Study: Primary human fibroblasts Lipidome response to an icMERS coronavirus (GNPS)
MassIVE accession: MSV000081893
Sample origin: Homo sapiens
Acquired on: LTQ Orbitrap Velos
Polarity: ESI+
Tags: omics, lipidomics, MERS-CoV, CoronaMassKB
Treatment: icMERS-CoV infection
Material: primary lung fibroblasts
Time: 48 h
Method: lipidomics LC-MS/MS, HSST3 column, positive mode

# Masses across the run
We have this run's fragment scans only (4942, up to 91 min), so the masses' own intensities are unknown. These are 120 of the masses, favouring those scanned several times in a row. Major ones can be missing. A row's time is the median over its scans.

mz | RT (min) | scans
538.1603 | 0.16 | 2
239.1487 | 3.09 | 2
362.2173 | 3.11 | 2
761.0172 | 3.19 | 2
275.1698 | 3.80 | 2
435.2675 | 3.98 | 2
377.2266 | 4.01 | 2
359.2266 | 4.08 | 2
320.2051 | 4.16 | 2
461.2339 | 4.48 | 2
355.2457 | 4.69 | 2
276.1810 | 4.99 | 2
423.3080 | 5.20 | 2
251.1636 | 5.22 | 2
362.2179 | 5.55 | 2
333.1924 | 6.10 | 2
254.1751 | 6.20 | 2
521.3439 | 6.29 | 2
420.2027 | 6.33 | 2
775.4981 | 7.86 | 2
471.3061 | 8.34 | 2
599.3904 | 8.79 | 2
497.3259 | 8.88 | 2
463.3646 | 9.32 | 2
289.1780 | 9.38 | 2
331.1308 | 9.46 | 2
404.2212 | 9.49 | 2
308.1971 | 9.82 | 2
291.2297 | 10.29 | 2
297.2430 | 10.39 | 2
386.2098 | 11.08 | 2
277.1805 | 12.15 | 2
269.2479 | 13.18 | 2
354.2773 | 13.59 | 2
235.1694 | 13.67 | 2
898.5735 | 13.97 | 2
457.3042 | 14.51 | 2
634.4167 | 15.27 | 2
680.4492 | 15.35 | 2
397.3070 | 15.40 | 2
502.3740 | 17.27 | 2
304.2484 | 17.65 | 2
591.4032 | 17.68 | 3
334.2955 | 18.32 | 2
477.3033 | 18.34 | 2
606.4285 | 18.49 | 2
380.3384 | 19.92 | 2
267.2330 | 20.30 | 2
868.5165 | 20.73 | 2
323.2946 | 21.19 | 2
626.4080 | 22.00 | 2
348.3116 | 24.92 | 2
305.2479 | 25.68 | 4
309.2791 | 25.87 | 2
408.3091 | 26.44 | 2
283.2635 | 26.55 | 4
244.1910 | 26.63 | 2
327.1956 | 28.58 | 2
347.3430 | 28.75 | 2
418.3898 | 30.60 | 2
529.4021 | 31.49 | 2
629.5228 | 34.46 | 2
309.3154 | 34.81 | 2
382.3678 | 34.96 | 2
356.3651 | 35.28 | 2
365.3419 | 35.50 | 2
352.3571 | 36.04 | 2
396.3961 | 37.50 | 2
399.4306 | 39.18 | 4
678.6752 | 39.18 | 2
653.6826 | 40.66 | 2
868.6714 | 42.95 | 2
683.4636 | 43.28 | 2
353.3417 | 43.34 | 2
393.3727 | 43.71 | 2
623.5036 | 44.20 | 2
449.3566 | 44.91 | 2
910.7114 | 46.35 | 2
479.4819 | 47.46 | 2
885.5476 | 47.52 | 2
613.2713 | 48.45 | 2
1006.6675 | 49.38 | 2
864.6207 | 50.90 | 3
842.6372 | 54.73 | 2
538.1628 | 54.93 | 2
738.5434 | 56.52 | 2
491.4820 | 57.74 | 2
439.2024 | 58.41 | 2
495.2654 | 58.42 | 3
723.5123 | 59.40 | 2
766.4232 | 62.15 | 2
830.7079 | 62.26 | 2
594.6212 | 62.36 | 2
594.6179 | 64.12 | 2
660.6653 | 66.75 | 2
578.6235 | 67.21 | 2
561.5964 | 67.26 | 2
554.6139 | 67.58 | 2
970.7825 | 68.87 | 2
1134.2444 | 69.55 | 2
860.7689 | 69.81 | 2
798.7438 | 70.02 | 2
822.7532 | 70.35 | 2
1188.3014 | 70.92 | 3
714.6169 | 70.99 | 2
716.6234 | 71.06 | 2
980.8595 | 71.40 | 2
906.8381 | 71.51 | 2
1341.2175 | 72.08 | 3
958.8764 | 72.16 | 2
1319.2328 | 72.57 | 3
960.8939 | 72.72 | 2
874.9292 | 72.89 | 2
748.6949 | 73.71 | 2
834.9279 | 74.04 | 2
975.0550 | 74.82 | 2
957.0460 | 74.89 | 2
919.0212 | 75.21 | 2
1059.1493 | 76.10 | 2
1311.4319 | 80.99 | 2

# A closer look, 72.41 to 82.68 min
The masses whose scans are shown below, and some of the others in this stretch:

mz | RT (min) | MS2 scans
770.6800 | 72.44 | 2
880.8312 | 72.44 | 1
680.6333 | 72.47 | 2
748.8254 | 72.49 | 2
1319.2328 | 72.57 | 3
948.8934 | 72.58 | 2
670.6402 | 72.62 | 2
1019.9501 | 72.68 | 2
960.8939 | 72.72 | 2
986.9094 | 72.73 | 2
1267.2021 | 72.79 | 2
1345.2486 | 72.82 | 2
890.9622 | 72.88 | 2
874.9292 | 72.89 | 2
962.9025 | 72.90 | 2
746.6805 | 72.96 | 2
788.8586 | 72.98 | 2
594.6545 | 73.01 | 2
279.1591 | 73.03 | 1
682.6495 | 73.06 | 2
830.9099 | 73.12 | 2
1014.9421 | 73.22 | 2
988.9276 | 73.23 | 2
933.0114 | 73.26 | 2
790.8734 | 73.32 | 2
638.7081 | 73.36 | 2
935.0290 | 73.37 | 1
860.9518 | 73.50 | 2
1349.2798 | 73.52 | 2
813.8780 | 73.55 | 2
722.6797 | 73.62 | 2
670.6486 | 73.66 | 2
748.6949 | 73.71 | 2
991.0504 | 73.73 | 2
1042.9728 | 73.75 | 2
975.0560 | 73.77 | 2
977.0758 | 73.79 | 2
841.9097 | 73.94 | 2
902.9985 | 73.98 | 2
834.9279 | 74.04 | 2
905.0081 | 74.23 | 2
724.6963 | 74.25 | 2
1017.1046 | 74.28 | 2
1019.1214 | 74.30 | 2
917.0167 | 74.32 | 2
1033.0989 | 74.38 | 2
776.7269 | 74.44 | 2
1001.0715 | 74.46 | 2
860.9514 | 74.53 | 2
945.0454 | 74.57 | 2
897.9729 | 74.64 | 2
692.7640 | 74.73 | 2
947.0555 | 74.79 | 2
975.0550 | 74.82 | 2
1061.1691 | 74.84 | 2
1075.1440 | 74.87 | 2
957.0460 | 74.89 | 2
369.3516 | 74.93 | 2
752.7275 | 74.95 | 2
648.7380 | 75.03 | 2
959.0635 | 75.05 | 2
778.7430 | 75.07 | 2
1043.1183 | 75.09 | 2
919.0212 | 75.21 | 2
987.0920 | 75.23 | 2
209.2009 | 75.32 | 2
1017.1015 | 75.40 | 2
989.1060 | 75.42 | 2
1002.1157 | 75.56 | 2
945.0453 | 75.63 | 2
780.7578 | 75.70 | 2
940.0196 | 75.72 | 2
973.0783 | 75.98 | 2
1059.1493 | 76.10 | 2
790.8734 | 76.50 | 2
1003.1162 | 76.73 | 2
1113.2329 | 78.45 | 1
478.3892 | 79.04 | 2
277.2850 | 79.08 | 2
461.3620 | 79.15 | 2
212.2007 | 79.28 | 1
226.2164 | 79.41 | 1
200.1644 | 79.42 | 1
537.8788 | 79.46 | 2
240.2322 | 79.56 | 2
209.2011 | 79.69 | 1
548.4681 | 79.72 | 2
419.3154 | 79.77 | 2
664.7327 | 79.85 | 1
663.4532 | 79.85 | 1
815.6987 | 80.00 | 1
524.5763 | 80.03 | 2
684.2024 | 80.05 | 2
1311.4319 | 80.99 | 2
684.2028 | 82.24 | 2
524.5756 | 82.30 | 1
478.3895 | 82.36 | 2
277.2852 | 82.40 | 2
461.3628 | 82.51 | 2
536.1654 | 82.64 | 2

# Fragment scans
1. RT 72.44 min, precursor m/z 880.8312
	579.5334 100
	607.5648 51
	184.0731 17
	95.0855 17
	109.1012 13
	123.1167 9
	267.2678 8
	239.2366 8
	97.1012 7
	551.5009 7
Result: Assigned ions: 607.5648 C39H75O4+, 579.5334 C37H71O4+, 109.1012 C8H13+, 95.0855 C7H11+. Lipid: TG 52:0 (C55H106O6, [M+NH4]+).

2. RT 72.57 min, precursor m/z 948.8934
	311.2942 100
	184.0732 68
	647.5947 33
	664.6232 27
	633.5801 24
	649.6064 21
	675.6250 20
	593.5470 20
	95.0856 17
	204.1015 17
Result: Fragment formulas: 664.6232 C42H82NO4+, 647.5947 C42H79O4+, 311.2942 C20H39O2+. Formula only (level 4): ion C60H118NO6+; adduct uncertain.

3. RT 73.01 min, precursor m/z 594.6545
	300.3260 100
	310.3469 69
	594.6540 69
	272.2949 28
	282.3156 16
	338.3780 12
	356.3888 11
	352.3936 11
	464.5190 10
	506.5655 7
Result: Fragment formulas: 356.3888 C23H50NO+, 338.3780 C23H48N+, 310.3469 C21H44N+, 300.3260 C19H42NO+, 282.3156 C19H40N+, 272.2949 C17H38NO+. Ion formula C40H84NO+; adduct and structure open. Confidence 0.97.

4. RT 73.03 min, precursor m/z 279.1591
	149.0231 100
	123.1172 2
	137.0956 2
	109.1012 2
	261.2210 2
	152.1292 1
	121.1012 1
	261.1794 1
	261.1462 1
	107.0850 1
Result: Tentatively Dibutyl phthalate, CCCCOC(=O)c1ccccc1C(=O)OCCCC or a related isomer (C16H22O4, [M+H]+). Confidence 0.52.

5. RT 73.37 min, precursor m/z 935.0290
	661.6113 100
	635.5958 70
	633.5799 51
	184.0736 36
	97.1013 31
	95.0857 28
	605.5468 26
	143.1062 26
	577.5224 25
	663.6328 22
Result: Fragments with one fitting formula: 97.1013 C7H13+, 95.0857 C7H11+. No confident formula. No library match.

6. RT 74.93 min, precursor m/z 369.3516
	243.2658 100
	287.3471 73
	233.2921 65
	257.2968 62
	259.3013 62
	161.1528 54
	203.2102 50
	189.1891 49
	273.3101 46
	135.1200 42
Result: Ion formula C27H45+; adduct and structure open. This scan alone may not settle the call. Some main peaks are unassigned, so the spectrum may be mixed.

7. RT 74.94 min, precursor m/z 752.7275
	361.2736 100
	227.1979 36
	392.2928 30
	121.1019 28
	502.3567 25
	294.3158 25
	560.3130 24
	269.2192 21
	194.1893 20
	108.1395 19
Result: Ion formula probably C51H94NO2+.

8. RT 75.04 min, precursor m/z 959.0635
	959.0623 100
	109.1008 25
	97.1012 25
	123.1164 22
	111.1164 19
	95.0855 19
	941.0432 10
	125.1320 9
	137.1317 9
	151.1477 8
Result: Fragments with one fitting formula: 123.1164 C9H15+, 111.1164 C8H15+, 109.1008 C8H13+, 97.1012 C7H13+, 95.0855 C7H11+. No confident formula. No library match.

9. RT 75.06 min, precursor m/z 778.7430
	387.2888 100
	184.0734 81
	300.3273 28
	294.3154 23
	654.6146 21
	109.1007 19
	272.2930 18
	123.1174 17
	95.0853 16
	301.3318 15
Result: Fragments with one fitting formula: 123.1174 C9H15+, 109.1007 C8H13+, 95.0853 C7H11+. No confident formula. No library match.

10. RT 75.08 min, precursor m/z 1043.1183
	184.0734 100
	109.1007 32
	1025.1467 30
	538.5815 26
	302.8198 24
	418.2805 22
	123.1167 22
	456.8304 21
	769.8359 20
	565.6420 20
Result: Fragments with one fitting formula: 123.1167 C9H15+, 109.1007 C8H13+. No confident formula. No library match.

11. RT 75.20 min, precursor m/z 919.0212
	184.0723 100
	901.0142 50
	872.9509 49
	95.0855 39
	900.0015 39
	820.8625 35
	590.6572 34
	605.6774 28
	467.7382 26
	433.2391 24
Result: Neutral losses: H2O to 901.0142. Fragments with one fitting formula: 95.0855 C7H11+. No confident formula. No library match.

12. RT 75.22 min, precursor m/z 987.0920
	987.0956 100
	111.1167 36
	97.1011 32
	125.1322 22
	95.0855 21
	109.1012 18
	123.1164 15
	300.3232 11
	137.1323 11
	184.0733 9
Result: Fragments with one fitting formula: 125.1322 C9H17+, 111.1167 C8H15+, 109.1012 C8H13+, 97.1011 C7H13+, 95.0855 C7H11+. No confident formula. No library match.

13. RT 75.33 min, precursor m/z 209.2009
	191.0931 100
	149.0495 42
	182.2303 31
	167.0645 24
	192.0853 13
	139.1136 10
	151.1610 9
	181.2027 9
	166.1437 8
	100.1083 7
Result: Ion formula C13H25N2+; adduct and structure open. This scan alone may not settle the call. Some main peaks are unassigned, so the spectrum may be mixed.

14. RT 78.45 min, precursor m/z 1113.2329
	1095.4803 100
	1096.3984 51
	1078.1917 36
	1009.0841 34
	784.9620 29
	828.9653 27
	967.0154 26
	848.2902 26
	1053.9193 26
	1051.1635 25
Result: Neutral losses: H2O + NH3 to 1078.1917. No confident formula. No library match.

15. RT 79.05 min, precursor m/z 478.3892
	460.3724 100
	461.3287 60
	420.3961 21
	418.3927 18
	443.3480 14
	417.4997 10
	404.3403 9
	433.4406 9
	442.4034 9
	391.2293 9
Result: Ion formula probably C29H52NO4+.

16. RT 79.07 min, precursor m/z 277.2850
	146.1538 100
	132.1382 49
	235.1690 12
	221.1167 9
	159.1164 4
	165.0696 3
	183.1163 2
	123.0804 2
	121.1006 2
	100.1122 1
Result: Fragments with one fitting formula: 146.1538 C8H20NO+, 132.1382 C7H18NO+. No confident formula. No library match.

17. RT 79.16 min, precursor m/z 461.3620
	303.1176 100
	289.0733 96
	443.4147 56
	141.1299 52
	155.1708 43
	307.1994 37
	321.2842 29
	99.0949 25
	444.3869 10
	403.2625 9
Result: Ion formula probably C29H49O4+. This scan alone may not settle the call. Some main peaks are unassigned, so the spectrum may be mixed.

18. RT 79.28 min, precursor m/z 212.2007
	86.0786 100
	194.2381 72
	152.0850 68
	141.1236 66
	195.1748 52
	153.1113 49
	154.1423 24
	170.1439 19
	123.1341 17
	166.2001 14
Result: Neutral losses: NH3 to 195.1748. Ion formula probably C13H26NO+. Some main peaks are unassigned, so the spectrum may be mixed.

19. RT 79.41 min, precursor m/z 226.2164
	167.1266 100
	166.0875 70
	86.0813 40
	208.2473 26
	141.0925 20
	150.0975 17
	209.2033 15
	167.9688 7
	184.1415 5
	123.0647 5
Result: Ion formula probably C14H28NO+. This scan alone may not settle the call. Some main peaks are unassigned, so the spectrum may be mixed.

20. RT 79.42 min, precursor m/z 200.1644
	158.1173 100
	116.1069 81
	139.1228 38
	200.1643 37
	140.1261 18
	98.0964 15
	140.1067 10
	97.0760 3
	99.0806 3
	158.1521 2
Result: Neutral losses: C3H6 to 158.1173. Fragments: 158.1173 C8H16NO2+, 116.1069 C6H14NO+, 98.0964 C6H12N+. C11H22NO2+; most likely C11H21NO2 as [M+H]+. No structure assigned. Confidence 0.74.

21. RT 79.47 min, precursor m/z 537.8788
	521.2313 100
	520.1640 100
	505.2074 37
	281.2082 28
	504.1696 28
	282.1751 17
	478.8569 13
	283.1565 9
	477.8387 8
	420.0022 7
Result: Reads as inorganic or metal-containing ion. This scan alone may not settle the call. Confidence 0.78.

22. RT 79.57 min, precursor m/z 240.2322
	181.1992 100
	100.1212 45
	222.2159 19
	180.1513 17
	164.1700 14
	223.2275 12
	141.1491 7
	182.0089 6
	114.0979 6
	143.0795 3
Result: Ion formula probably C15H30NO+. Some main peaks are unassigned, so the spectrum may be mixed.

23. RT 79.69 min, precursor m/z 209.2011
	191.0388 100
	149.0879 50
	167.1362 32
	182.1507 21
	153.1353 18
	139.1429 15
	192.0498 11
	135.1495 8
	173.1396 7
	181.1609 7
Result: Ion formula C13H25N2+; adduct and structure open. This scan alone may not settle the call. Some main peaks are unassigned, so the spectrum may be mixed.

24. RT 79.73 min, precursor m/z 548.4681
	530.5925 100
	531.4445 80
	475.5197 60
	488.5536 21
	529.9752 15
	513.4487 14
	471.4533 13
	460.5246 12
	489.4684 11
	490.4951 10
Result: Assigned product ions: 489.4684 C33H61O2+, 471.4533 C33H59O+. Ion formula probably C34H62NO4+.

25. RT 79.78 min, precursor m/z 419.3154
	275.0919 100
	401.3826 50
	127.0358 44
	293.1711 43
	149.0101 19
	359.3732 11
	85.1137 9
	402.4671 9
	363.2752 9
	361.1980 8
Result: Ion formula probably C26H43O4+. This scan alone may not settle the call. Some main peaks are unassigned, so the spectrum may be mixed.

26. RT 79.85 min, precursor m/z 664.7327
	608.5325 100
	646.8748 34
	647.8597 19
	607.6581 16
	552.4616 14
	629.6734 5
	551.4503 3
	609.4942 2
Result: Reads as inorganic or metal-containing ion. This scan alone may not settle the call. Confidence 0.74.

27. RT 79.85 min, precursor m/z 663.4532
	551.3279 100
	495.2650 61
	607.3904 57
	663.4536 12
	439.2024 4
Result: Neutral losses: C4H8 to 607.3904. Peaks explained: 607.3904 C38H56O4P+, 551.3279 C34H48O4P+, 495.2650 C30H40O4P+. Likely Tris(2,4-di-tert-butylphenyl)phosphate, CC(C)(C)c1ccc(OP(=O)(Oc2ccc(C(C)(C)C)cc2C(C)(C)C)Oc2ccc(C(C)(C)C)cc2C(C)(C)C)c(C(C)(C)C)c1 or a close isomer (C42H63O4P, [M+H]+). Confidence 0.75.
Candidates for C42H63O4P [M+H]+, with the chance of each:
- 0.49 Tris(2,4-di-tert-butylphenyl)phosphate, CC(C)(C)c1ccc(OP(=O)(Oc2ccc(C(C)(C)C)cc2C(C)(C)C)Oc2ccc(C(C)(C)C)cc2C(C)(C)C)c(C(C)(C)C)c1
- 0.04 tris(3,5-ditert-butylphenyl) phosphate, CC(C)(C)c1cc(OP(=O)(Oc2cc(C(C)(C)C)cc(C(C)(C)C)c2)Oc2cc(C(C)(C)C)cc(C(C)(C)C)c2)cc(C(C)(C)C)c1
- 0.47 other

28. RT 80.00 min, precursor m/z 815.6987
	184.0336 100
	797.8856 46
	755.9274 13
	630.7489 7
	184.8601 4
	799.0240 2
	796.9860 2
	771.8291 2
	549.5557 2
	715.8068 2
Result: Ion formula probably C47H96N2O6P+. Some main peaks are unassigned, so the spectrum may be mixed.

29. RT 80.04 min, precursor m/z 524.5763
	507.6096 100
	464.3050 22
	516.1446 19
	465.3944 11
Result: Ion formula probably C35H74NO+.

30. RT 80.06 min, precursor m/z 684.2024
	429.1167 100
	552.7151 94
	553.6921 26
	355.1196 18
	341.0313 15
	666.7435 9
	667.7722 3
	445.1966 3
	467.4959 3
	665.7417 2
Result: Reads as siloxane background ion. This scan alone may not settle the call. Confidence 0.93.

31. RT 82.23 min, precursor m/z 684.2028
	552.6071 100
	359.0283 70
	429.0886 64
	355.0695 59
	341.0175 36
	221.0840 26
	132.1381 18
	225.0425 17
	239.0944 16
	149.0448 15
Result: Reads as siloxane background ion. Confidence 0.95.

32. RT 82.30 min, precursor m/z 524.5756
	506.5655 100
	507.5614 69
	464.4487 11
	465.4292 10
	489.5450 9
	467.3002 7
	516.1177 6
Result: Ion formula C35H74NO+; adduct and structure open. Confidence 0.95.
Candidates for C35H73NO [M+H]+, with the chance of each:
- 0.14 N-heptadecyl-N-octadecylhydroxylamine, CCCCCCCCCCCCCCCCCCN(O)CCCCCCCCCCCCCCCCC
- 0.04 18-(heptadecylamino)octadecan-7-ol, CCCCCCCCCCCCCCCCCNCCCCCCCCCCCC(O)CCCCCC
- 0.82 other

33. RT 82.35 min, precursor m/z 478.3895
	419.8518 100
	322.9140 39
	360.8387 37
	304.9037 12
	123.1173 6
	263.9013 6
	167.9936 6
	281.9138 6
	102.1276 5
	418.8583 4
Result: Ion formula probably C29H52NO4+. This scan alone may not settle the call. Some main peaks are unassigned, so the spectrum may be mixed.

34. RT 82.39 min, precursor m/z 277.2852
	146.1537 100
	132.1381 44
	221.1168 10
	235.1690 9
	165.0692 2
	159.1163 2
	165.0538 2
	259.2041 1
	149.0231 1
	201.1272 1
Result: Fragments with one fitting formula: 146.1537 C8H20NO+, 132.1381 C7H18NO+. No confident formula. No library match.

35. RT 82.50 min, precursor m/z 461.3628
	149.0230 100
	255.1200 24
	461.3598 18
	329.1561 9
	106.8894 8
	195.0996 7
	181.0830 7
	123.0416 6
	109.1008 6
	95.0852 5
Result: C29H49O4+; most likely C29H48O4 as [M+H]+. No structure assigned. This scan alone may not settle the call. Confidence 0.82.
Candidates for C29H48O4 [M+H]+, with the chance of each:
- 0.16 1-O-decyl 2-O-undecyl benzene-1,2-dicarboxylate, CCCCCCCCCCCOC(=O)c1ccccc1C(=O)OCCCCCCCCCC
- 0.06 2-henicosoxycarbonylbenzoic acid, CCCCCCCCCCCCCCCCCCCCCOC(=O)c1ccccc1C(=O)O
- 0.03 1-O-decyl 2-O-(9-methyldecyl) benzene-1,2-dicarboxylate, CCCCCCCCCCOC(=O)c1ccccc1C(=O)OCCCCCCCCC(C)C
- 0.75 other

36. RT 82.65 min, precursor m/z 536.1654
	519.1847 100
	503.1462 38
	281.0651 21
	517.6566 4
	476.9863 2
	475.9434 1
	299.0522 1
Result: Reads as siloxane background ion. This scan alone may not settle the call. Confidence 0.93.

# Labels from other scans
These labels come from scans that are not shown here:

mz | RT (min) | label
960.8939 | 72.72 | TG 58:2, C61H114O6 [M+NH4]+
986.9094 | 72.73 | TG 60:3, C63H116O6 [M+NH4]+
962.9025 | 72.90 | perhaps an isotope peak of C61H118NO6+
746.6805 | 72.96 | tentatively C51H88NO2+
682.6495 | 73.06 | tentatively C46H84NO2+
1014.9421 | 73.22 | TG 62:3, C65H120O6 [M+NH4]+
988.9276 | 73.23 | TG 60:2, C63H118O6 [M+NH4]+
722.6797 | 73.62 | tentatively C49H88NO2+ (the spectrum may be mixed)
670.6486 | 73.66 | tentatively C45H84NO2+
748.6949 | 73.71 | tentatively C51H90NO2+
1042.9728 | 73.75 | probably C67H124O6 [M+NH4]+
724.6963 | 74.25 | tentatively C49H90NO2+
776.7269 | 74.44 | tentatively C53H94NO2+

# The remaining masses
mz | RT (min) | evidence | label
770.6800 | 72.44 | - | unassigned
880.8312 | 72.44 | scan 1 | TG 52:0, C55H106O6 [M+NH4]+
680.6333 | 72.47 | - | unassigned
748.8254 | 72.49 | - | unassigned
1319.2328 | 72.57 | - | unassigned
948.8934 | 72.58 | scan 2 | C60H118NO6+
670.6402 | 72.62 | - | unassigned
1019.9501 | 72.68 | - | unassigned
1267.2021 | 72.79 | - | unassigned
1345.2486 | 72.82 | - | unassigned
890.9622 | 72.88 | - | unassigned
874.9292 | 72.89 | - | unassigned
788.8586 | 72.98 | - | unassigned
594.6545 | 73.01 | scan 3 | C40H84NO+
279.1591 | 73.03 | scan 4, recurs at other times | tentatively Dibutyl phthalate or an isomer, C16H22O4 [M+H]+, usually a lab contaminant (perhaps background, or a peak's tail)
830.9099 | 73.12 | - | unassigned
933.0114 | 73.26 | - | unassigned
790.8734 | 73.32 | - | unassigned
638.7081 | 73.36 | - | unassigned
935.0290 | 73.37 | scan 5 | unassigned
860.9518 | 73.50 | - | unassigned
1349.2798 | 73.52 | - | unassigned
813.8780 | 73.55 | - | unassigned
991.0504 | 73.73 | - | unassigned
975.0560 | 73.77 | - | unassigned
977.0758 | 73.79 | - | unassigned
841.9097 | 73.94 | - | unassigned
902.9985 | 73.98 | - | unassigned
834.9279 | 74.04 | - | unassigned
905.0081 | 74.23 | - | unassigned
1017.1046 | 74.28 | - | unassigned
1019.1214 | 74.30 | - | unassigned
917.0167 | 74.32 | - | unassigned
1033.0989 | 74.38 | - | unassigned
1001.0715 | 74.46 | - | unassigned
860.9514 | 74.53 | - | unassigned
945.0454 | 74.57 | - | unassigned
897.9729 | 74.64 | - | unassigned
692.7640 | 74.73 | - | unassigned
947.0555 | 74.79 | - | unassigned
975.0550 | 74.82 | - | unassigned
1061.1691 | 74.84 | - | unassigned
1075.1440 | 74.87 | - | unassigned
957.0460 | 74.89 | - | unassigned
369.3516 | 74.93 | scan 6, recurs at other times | probably C27H45+ (the spectrum may be mixed) (perhaps background, or a peak's tail)
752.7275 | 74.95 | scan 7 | tentatively C51H94NO2+
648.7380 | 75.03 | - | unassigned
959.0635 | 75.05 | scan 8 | unassigned
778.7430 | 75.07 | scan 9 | unassigned
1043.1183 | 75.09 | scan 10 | unassigned
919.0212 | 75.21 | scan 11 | unassigned
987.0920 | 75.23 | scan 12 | unassigned
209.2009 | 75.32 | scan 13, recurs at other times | probably C13H25N2+ (the spectrum may be mixed) (perhaps background, or a peak's tail)
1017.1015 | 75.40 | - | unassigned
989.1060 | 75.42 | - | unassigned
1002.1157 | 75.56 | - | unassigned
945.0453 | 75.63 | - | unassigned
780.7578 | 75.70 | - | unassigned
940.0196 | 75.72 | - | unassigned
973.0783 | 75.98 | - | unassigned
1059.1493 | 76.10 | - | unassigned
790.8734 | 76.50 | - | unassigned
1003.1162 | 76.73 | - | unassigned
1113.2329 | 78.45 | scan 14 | unassigned
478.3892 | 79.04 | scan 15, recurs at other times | tentatively C29H52NO4+ (perhaps background, or a peak's tail)
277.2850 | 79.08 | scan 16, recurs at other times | unassigned (perhaps background, or a peak's tail)
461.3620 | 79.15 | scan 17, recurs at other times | tentatively C29H49O4+ (the spectrum may be mixed) (perhaps background, or a peak's tail)
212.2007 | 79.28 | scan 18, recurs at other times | tentatively C13H26NO+ (the spectrum may be mixed) (perhaps background, or a peak's tail)
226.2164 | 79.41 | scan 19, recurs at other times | tentatively C14H28NO+ (the spectrum may be mixed) (perhaps background, or a peak's tail)
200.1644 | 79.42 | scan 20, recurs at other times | probably C11H21NO2 [M+H]+ (perhaps background, or a peak's tail)
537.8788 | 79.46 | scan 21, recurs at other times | probably an inorganic or metal-containing ion (perhaps background, or a peak's tail)
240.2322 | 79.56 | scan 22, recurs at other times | tentatively C15H30NO+ (the spectrum may be mixed) (perhaps background, or a peak's tail)
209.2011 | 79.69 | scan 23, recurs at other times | probably C13H25N2+ (the spectrum may be mixed) (perhaps background, or a peak's tail)
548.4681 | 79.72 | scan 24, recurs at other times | tentatively C34H62NO4+ (perhaps background, or a peak's tail)
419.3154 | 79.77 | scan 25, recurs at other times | tentatively C26H43O4+ (the spectrum may be mixed) (perhaps background, or a peak's tail)
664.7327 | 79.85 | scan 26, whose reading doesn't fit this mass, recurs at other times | unassigned (perhaps background, or a peak's tail)
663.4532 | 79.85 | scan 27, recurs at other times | likely Tris(2,4-di-tert-butylphenyl)phosphate or an isomer, C42H63O4P [M+H]+, usually a lab contaminant (perhaps background, or a peak's tail)
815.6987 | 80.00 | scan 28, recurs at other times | tentatively C47H96N2O6P+ (the spectrum may be mixed) (perhaps background, or a peak's tail)
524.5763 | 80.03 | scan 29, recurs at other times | tentatively C35H74NO+ (perhaps background, or a peak's tail)
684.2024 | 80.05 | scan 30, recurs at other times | probably a siloxane background ion (perhaps background, or a peak's tail)
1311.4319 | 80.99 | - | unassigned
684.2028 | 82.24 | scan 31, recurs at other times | probably a siloxane background ion (perhaps background, or a peak's tail)
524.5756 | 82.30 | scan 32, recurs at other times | C35H74NO+ (perhaps background, or a peak's tail)
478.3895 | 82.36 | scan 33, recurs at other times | tentatively C29H52NO4+ (the spectrum may be mixed) (perhaps background, or a peak's tail)
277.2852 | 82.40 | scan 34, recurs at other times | unassigned (perhaps background, or a peak's tail)
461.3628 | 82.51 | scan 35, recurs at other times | probably C29H48O4 [M+H]+ (perhaps background, or a peak's tail)
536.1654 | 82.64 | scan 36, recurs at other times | probably a siloxane background ion (perhaps background, or a peak's tail)